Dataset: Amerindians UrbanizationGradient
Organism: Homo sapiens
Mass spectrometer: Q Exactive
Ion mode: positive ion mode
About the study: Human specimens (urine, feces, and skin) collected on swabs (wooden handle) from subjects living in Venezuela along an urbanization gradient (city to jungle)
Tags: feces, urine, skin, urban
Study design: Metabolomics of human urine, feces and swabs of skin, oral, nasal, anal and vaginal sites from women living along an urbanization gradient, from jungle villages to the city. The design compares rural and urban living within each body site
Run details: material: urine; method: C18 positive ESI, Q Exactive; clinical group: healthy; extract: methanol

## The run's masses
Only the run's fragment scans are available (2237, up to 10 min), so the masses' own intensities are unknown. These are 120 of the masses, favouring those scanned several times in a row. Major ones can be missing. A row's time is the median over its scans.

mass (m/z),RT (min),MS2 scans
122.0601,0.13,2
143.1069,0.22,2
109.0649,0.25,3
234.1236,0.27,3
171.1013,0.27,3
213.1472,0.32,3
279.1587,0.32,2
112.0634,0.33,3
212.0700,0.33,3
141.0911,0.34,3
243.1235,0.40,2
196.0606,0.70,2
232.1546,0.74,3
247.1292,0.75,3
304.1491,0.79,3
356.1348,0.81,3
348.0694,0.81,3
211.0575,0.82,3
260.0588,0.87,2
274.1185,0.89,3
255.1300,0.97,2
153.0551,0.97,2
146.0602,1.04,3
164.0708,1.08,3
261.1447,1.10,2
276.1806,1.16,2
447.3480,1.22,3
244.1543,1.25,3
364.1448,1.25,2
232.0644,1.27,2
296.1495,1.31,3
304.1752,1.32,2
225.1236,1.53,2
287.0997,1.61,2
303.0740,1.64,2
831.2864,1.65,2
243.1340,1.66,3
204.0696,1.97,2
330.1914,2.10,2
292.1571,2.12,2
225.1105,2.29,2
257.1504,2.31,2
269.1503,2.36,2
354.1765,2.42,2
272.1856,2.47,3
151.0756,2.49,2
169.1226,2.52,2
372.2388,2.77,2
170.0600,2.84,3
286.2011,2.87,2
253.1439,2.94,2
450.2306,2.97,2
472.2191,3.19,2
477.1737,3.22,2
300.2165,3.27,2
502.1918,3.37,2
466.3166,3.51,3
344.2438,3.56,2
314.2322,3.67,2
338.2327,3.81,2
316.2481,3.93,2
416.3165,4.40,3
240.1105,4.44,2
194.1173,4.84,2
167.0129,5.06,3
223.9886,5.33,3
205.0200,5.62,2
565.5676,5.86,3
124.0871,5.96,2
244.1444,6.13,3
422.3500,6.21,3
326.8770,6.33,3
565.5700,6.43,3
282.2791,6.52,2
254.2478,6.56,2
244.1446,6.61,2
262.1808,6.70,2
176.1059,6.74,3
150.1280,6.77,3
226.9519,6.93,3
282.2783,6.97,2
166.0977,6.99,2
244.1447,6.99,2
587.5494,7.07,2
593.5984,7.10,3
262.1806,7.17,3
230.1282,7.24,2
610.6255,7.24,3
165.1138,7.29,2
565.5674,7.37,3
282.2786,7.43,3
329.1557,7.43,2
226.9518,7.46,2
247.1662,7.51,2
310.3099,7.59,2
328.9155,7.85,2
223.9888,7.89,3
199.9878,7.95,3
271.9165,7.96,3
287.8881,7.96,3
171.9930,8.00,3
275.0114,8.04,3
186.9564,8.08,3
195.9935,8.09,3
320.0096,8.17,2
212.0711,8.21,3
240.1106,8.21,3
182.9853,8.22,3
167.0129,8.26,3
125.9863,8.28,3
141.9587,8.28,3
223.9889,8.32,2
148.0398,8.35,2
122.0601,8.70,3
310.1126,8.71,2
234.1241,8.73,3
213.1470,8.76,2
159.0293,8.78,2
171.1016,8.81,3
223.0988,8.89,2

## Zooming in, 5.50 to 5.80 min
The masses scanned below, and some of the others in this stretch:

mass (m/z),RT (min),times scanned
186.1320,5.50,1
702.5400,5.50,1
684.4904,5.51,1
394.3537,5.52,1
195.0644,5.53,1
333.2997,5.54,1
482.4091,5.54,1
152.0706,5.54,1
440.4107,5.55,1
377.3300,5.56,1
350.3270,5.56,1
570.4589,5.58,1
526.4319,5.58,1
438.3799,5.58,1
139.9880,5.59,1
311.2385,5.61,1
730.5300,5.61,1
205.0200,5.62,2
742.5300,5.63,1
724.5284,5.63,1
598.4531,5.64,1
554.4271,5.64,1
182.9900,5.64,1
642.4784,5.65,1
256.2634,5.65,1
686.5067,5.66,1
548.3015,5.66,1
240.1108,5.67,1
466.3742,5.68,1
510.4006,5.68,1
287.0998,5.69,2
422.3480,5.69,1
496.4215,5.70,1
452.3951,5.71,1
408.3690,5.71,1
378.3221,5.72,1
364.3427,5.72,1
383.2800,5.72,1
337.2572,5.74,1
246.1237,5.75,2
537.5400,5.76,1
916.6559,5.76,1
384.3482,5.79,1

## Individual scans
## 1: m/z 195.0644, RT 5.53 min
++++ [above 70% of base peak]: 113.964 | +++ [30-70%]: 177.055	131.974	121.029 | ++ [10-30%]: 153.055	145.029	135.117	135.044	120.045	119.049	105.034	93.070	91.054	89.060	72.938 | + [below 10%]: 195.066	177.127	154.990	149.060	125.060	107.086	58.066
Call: Ion C10H11O4+, likely [M+H]+ of C10H10O4; structure open.
Fragment ions: 91.054 C7H7+ (loss of C3H4O4); 93.070 C7H9+ (loss of C3H2O4); 105.034 C7H5O+ (loss of C3H6O3); 107.086 C8H11+ (loss of C2O4); 119.049 C8H7O+ (loss of C2H4O3); 121.029 C7H5O2+ (loss of C3H6O2); 125.060 C7H9O2+ (loss of C3H2O2); 135.044 C8H7O2+ (loss of C2H4O2); 145.029 C9H5O2+; 149.060 C9H9O2+ (loss of CH2O2); 153.055 C8H9O3+ (loss of C2H2O); 177.055 C10H9O3+ (loss of H2O); 195.066 precursor

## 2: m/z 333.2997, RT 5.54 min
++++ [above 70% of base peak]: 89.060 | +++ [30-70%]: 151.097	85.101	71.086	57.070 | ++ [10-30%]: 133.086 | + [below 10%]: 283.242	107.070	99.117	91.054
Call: Tentatively 2-[2-(2-tridecoxyethoxy)ethoxy]ethanol, CCCCCCCCCCCCCOCCOCCOCCO or a related isomer (C19H40O4, [M+H]+).
Fragment ions: 57.070 C4H9+; 71.086 C5H11+; 85.101 C6H13+; 91.054 C7H7+; 107.070 C4H11O3+; 151.097 C6H15O4+ (loss of C13H26)

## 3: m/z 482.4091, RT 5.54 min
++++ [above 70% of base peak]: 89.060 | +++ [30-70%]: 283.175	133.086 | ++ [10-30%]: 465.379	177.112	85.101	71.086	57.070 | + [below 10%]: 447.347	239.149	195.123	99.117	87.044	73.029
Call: Ion C25H56NO7+, likely [M+NH4]+ of C25H52O7; structure open. Likely class: Organooxygen compounds.
Fragment ions: 57.070 C4H9+; 71.086 C5H11+; 73.029 C3H5O2+; 85.101 C6H13+; 239.149 C10H23O6+; 283.175 C12H27O7+ (loss of C13H29N); 465.379 C25H53O7+ (loss of NH3)
Structure candidates for C25H52O7 [M+NH4]+, most likely first: CCCCCCCCCCCCCOCCOCCOCCOCCOCCOCCO (28%); CCCCCCCCCCCC(C)OCCOCCOCCOCCOCCOCCO (in silico) (6%); none of these (66%)

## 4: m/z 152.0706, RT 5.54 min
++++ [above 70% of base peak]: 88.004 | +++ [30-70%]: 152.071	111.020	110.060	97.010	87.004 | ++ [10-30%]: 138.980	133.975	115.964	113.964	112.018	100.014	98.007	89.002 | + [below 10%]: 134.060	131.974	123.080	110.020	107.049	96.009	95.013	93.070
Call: The ion is C8H10NO2+. Some main peaks are unassigned, so the spectrum may be mixed.

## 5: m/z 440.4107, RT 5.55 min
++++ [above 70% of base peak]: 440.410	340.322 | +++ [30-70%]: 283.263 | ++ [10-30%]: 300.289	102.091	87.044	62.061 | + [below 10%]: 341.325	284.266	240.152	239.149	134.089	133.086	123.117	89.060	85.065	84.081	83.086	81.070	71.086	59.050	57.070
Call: Ion C27H54NO3+, likely [M+H]+ of C27H53NO3; structure open.
Fragment ions: 57.070 C4H9+; 59.050 C3H7O+; 62.061 C2H8NO+; 71.086 C5H11+; 81.070 C6H9+; 84.081 C5H10N+; 85.065 C5H9O+; 87.044 C4H7O2+; 102.091 C5H12NO+; 123.117 C9H15+; 283.263 C18H35O2+ (loss of C9H19NO); 300.289 C18H38NO2+ (loss of C9H16O); 340.322 C21H42NO2+ (loss of C6H12O); 440.410 precursor
Structure candidates for C27H53NO3 [M+H]+, most likely first: CCCCCCCCCCCCCCCC(=O)OCCN1C(C)(C)CC(O)CC1(C)C (in silico) (13%); none of these (87%)

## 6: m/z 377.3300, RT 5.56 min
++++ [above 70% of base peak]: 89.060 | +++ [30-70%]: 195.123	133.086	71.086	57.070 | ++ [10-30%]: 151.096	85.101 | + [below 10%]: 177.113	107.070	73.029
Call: Small ions: 107.070 C4H11O3+, 89.060 C4H9O2+, 85.101 C6H13+, 71.086 C5H11+, 57.070 C4H9+. Commonly read as 89.060 (polyethylene glycol unit), though other structures fit.

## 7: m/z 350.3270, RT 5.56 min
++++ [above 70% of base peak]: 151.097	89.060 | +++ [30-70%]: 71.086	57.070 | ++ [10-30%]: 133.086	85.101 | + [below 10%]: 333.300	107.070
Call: Elutes with scan 2, and the two masses fit one molecule, C19H40O4, as [M+H]+ there and [M+NH4]+ here. Tentatively 2-[2-(2-tridecoxyethoxy)ethoxy]ethanol, CCCCCCCCCCCCCOCCOCCOCCO or a related isomer (C19H40O4, [M+NH4]+). Likely class: Organooxygen compounds.
Fragment ions: 57.070 C4H9+; 71.086 C5H11+; 85.101 C6H13+; 107.070 C4H11O3+; 151.097 C6H15O4+ (loss of C13H29N); 333.300 C19H41O4+ (loss of NH3)

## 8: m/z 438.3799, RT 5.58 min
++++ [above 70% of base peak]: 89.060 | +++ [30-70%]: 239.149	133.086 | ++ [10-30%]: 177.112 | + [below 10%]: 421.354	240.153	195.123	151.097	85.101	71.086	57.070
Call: Ion C23H52NO6+, likely [M+NH4]+ of C23H48O6; structure open. Likely class: Organooxygen compounds.
Fragment ions: 57.070 C4H9+; 71.086 C5H11+; 85.101 C6H13+; 151.097 C6H15O4+; 195.123 C8H19O5+; 239.149 C10H23O6+ (loss of C13H29N); 421.354 C23H49O6+ (loss of NH3)
Structure candidates for C23H48O6 [M+NH4]+, most likely first: 2-[2-[2-[2-(2-tridecoxyethoxy)ethoxy]ethoxy]ethoxy]ethanol, CCCCCCCCCCCCCOCCOCCOCCOCCOCCO (20%); CCCCCCCCCCCC(C)OCCOCCOCCOCCOCCO (in silico) (11%); none of these (69%)

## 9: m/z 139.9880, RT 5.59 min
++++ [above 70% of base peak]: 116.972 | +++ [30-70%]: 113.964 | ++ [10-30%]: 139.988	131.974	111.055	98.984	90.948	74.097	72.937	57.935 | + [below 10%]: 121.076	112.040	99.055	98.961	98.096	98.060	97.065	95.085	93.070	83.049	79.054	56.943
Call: Likely inorganic or metal-containing ion.

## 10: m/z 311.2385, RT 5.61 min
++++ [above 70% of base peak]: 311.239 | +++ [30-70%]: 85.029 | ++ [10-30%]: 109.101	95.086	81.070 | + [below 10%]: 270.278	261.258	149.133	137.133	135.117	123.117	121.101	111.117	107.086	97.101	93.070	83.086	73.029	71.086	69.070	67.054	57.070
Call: Small ions: 149.133 C11H17+, 137.133 C10H17+, 135.117 C10H15+, 123.117 C9H15+, 121.101 C9H13+, 111.117 C8H15+, 109.101 C8H13+, 107.086 C8H11+, 97.101 C7H13+, 95.086 C7H11+, 93.070 C7H9+, 85.029 C4H5O2+, 83.086 C6H11+, 81.070 C6H9+, 73.029 C3H5O2+, 71.086 C5H11+, 69.070 C5H9+, 67.054 C5H7+, 57.070 C4H9+.

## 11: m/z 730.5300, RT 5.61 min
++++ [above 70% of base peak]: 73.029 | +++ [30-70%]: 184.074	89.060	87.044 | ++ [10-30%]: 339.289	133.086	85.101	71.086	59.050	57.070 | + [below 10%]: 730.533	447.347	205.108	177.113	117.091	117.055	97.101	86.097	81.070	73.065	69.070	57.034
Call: Small ions: 117.091 C6H13O2+, 89.060 C4H9O2+, 87.044 C4H7O2+, 85.101 C6H13+, 73.065 C4H9O+, 73.029 C3H5O2+, 71.086 C5H11+, 69.070 C5H9+, 59.050 C3H7O+, 57.070 C4H9+. Commonly read as 89.060 (polyethylene glycol unit), though other structures fit. Tentative formulas, best first: C40H76NO8S+ 0.11.

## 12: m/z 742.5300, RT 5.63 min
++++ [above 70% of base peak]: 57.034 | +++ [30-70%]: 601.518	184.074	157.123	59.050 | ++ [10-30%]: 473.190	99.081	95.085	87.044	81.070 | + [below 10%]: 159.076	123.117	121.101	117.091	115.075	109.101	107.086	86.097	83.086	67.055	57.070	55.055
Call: Small ions: 159.076 C6H11N2O3+, 123.117 C9H15+, 121.101 C9H13+, 109.101 C8H13+, 107.086 C8H11+, 95.085 C7H11+, 87.044 C4H7O2+, 86.097 C5H12N+, 81.070 C6H9+, 67.055 C5H7+, 59.050 C3H7O+, 57.070 C4H9+, 57.034 C3H5O+, 55.055 C4H7+.

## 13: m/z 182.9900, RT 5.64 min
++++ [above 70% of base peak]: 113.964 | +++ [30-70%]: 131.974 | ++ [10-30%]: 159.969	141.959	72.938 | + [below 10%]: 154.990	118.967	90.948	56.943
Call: Likely inorganic or metal-containing ion.

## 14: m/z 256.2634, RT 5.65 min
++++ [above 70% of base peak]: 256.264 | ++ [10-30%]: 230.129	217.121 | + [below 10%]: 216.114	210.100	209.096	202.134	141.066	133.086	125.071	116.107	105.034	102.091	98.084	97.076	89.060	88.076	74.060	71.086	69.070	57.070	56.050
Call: The ion is C16H34NO+.

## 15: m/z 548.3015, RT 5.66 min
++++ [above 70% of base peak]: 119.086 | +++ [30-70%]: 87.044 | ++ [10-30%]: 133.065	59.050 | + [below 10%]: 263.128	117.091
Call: Tentative formulas, best first: C33H42NO6+ 0.51. If C33H42NO6+: fragment formulas: 263.128 C15H19O4+, 133.065 C9H9O+, 119.086 C9H11+, 117.091 C6H13O2+, 87.044 C4H7O2+, 59.050 C3H7O+.

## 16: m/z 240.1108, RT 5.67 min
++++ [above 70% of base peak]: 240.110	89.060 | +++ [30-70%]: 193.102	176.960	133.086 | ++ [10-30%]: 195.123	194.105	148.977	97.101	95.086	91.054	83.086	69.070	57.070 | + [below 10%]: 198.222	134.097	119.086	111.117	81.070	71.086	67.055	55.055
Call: Small ions: 134.097 C9H12N+, 119.086 C9H11+, 97.101 C7H13+, 95.086 C7H11+, 91.054 C7H7+, 89.060 C4H9O2+, 83.086 C6H11+, 81.070 C6H9+, 71.086 C5H11+, 69.070 C5H9+, 67.055 C5H7+, 57.070 C4H9+, 55.055 C4H7+. Commonly read as 91.054 (benzyl or tropylium), 89.060 (polyethylene glycol unit), though other structures fit.

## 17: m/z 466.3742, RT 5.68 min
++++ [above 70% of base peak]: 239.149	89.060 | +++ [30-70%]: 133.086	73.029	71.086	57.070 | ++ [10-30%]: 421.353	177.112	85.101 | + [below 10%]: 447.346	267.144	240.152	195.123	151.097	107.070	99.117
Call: Ion C24H52NO7+, likely [M+NH4]+ of C24H48O7; structure open. Likely class: Carboxylic acids and derivatives.
Fragment ions: 57.070 C4H9+; 71.086 C5H11+; 73.029 C3H5O2+; 85.101 C6H13+; 151.097 C6H15O4+; 195.123 C8H19O5+; 239.149 C10H23O6+; 267.144 C11H23O7+ (loss of C13H29N); 421.353 C23H49O6+ (loss of CH3NO)
Structure candidates for C24H48O7 [M+NH4]+, most likely first: CCCCCCCCCCCCCC(=O)OCCOCCOCCOCCOCCO (7%); CCCCCCCCCCCCCOCCOCCOCCOCCOCCOC=O (in silico) (7%); CCCCCCCCCCCCOCCOCCOCCOCCOCCOC(C)=O (4%); none of these (82%)

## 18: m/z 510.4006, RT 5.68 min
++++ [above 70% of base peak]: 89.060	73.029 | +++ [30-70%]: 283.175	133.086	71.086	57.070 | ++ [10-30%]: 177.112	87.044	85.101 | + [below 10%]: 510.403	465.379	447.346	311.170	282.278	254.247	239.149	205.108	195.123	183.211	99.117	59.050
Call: Ion C26H56NO8+, likely [M+NH4]+ of C26H52O8; structure open.
Fragment ions: 57.070 C4H9+; 59.050 C3H7O+; 71.086 C5H11+; 73.029 C3H5O2+; 85.101 C6H13+; 87.044 C4H7O2+; 89.060 C4H9O2+; 133.086 C6H13O3+; 177.112 C8H17O4+; 205.108 C9H17O5+; 254.247 C16H32NO+; 283.175 C12H27O7+; 311.170 C13H27O8+ (loss of C13H29N); 465.379 C25H53O7+ (loss of CH3NO); 510.403 precursor

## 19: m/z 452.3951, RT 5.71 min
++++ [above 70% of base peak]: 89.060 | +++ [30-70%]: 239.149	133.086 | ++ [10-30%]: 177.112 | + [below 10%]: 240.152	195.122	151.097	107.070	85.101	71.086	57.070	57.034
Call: [M+NH4]+ of C24H50O6; probably CCCCCCCCCCCCCCOCCOCCOCCOCCOCCO or a near isomer. Likely class: Organooxygen compounds.
Fragment ions: 57.070 C4H9+; 71.086 C5H11+; 151.097 C6H15O4+; 195.122 C8H19O5+; 239.149 C10H23O6+

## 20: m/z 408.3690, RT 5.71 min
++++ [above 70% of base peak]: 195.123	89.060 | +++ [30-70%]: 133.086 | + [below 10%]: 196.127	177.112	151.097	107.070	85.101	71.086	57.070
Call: Tentatively 2-[2-[2-(2-tetradecoxyethoxy)ethoxy]ethoxy]ethanol, CCCCCCCCCCCCCCOCCOCCOCCOCCO or a related isomer (C22H46O5, [M+NH4]+). Likely class: Organooxygen compounds.
Fragment ions: 57.070 C4H9+; 71.086 C5H11+; 85.101 C6H13+; 107.070 C4H11O3+; 151.097 C6H15O4+; 195.123 C8H19O5+

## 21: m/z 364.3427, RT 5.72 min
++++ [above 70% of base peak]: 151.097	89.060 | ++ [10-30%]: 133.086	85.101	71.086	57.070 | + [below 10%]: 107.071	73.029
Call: Tentatively 2-[2-(2-tetradecoxyethoxy)ethoxy]ethanol, CCCCCCCCCCCCCCOCCOCCOCCO or a related isomer (C20H42O4, [M+NH4]+).
Fragment ions: 57.070 C4H9+; 71.086 C5H11+; 85.101 C6H13+; 107.071 C4H11O3+; 151.097 C6H15O4+

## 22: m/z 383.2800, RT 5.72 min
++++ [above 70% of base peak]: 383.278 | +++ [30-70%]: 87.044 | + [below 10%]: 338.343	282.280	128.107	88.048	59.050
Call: Tentative formulas, best first: C22H39O5+ 0.60. If right, neutral C22H38O5, [M+H]+. If C22H39O5+: peaks explained: 87.044 C4H7O2+, 59.050 C3H7O+.

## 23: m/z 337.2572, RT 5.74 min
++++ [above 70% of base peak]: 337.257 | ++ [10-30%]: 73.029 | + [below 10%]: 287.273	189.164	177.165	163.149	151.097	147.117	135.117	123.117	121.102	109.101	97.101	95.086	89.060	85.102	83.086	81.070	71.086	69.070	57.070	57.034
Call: Small ions: 163.149 C12H19+, 147.117 C11H15+, 135.117 C10H15+, 123.117 C9H15+, 121.102 C9H13+, 109.101 C8H13+, 97.101 C7H13+, 95.086 C7H11+, 89.060 C4H9O2+, 85.102 C6H13+, 83.086 C6H11+, 81.070 C6H9+, 73.029 C3H5O2+, 71.086 C5H11+, 69.070 C5H9+, 57.070 C4H9+, 57.034 C3H5O+. Commonly read as 89.060 (polyethylene glycol unit), though other structures fit. Tentative formulas, best first: C17H37O6+ 0.27.

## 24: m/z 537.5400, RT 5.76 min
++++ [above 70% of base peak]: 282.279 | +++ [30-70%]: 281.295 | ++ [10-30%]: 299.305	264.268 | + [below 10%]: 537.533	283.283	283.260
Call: [M+H]+ of C34H68N2O2; probably N-[2-(hexadecanoylamino)ethyl]hexadecanamide, CCCCCCCCCCCCCCCC(=O)NCCNC(=O)CCCCCCCCCCCCCCC or a near isomer. Likely class: Fatty Acyls.
Fragment ions: 264.268 C18H34N+; 281.295 C18H37N2+; 282.279 C18H36NO+; 299.305 C18H39N2O+; 537.533 precursor

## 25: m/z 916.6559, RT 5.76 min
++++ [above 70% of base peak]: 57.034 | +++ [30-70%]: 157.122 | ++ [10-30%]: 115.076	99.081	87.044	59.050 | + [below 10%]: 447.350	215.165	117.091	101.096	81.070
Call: Tentatively CCCCCCCCC=CCCCCCCCC(=O)OCCOCCOCCOCCOCCOCCOCCOCCOCCOCCOCCOCCOCCOCCO or a related isomer (C46H90O16, [M+NH4]+). A better scan would help confirm this.
Fragment ions: 57.034 C3H5O+; 59.050 C3H7O+; 81.070 C6H9+; 87.044 C4H7O2+; 99.081 C6H11O+; 101.096 C6H13O+; 115.076 C6H11O2+; 117.091 C6H13O2+; 157.122 C9H17O2+; 215.165 C12H23O3+

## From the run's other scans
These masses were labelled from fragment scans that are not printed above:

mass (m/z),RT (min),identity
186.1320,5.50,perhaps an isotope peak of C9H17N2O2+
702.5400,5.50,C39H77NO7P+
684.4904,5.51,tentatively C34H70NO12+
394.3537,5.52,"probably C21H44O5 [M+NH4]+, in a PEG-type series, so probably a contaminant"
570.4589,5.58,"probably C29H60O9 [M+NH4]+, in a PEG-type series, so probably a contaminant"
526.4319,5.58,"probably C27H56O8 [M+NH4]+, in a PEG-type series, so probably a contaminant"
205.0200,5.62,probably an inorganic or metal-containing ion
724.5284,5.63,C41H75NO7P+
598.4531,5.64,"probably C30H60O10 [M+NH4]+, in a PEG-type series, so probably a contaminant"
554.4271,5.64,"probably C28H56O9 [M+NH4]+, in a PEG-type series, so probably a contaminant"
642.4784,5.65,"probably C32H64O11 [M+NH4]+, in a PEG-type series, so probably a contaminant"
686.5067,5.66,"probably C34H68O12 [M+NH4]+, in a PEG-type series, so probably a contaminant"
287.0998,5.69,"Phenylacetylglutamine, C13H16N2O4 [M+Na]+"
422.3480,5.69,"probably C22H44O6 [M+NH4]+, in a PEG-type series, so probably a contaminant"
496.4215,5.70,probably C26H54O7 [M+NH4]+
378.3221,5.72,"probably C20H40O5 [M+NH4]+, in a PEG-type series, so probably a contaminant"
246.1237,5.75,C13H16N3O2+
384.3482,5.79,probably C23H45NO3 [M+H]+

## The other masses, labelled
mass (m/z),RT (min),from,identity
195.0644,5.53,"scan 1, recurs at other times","probably C10H10O4 [M+H]+ (perhaps background, or a peak's tail)"
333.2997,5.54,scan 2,"tentatively 2-[2-(2-tridecoxyethoxy)ethoxy]ethanol or an isomer, C19H40O4 [M+H]+, usually a lab contaminant"
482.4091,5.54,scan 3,"probably C25H52O7 [M+NH4]+, in a PEG-type series, so probably a contaminant"
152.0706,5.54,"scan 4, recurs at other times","probably C8H10NO2+ (the spectrum may be mixed) (perhaps background, or a peak's tail)"
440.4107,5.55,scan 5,probably C27H53NO3 [M+H]+
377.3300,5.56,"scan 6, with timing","probably [M+H]+ of the molecule that gives 394.3537 (C21H44O5), in a PEG-type series, so probably a contaminant"
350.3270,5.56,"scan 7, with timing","probably [M+NH4]+ of the molecule that gives 333.2997 (tentatively 2-[2-(2-tridecoxyethoxy)ethoxy]ethanol or an isomer), usually a lab contaminant"
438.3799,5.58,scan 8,"probably C23H48O6 [M+NH4]+, in a PEG-type series, so probably a contaminant"
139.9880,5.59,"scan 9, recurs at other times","probably an inorganic or metal-containing ion (perhaps background, or a peak's tail)"
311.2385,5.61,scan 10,unassigned
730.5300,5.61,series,"probably an ethoxylated polymer, in a series 44.026 Da apart in neutral mass"
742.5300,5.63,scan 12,unassigned
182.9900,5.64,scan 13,probably an inorganic or metal-containing ion
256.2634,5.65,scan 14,probably C16H34NO+
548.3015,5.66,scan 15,unassigned
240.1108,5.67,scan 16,unassigned
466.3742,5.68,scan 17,"probably C24H48O7 [M+NH4]+, in a PEG-type series, so probably a contaminant"
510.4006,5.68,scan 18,"probably C26H52O8 [M+NH4]+, in a PEG-type series, so probably a contaminant"
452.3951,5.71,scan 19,"likely CCCCCCCCCCCCCCOCCOCCOCCOCCOCCO or an isomer, C24H50O6 [M+NH4]+, usually a lab contaminant"
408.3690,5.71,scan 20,"tentatively 2-[2-[2-(2-tetradecoxyethoxy)ethoxy]ethoxy]ethanol or an isomer, C22H46O5 [M+NH4]+, usually a lab contaminant"
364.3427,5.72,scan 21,"tentatively 2-[2-(2-tetradecoxyethoxy)ethoxy]ethanol or an isomer, C20H42O4 [M+NH4]+, usually a lab contaminant"
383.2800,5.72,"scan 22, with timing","probably [M+Na]+ of the molecule that gives 378.3221 (C20H40O5), in a PEG-type series, so probably a contaminant"
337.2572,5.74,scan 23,unassigned
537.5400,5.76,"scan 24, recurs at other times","likely N-[2-(hexadecanoylamino)ethyl]hexadecanamide or an isomer, C34H68N2O2 [M+H]+, usually a lab contaminant (perhaps background, or a peak's tail)"
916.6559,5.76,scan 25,"tentatively CCCCCCCCC=CCCCCCCCC(=O)OCCOCCOCCOCCOCCOCCOCCOCCOCCOCCOCCOCCOCCOCCO or an isomer, C46H90O16 [M+NH4]+, usually a lab contaminant"

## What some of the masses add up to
- At 5.52 min, 2 masses probably come from one molecule, C21H44O5, in a PEG-type series, so probably a contaminant: 394.3537 [M+NH4]+ and 377.3300 [M+H]+.
- At 5.54 min, 2 masses probably come from one molecule, tentatively 2-[2-(2-tridecoxyethoxy)ethoxy]ethanol or an isomer (C19H40O4), usually a lab contaminant: 333.2997 [M+H]+ and 350.3270 [M+NH4]+.
- At 5.72 min, 2 masses probably come from one molecule, C20H40O5, in a PEG-type series, so probably a contaminant: 378.3221 [M+NH4]+ and 383.2800 [M+Na]+.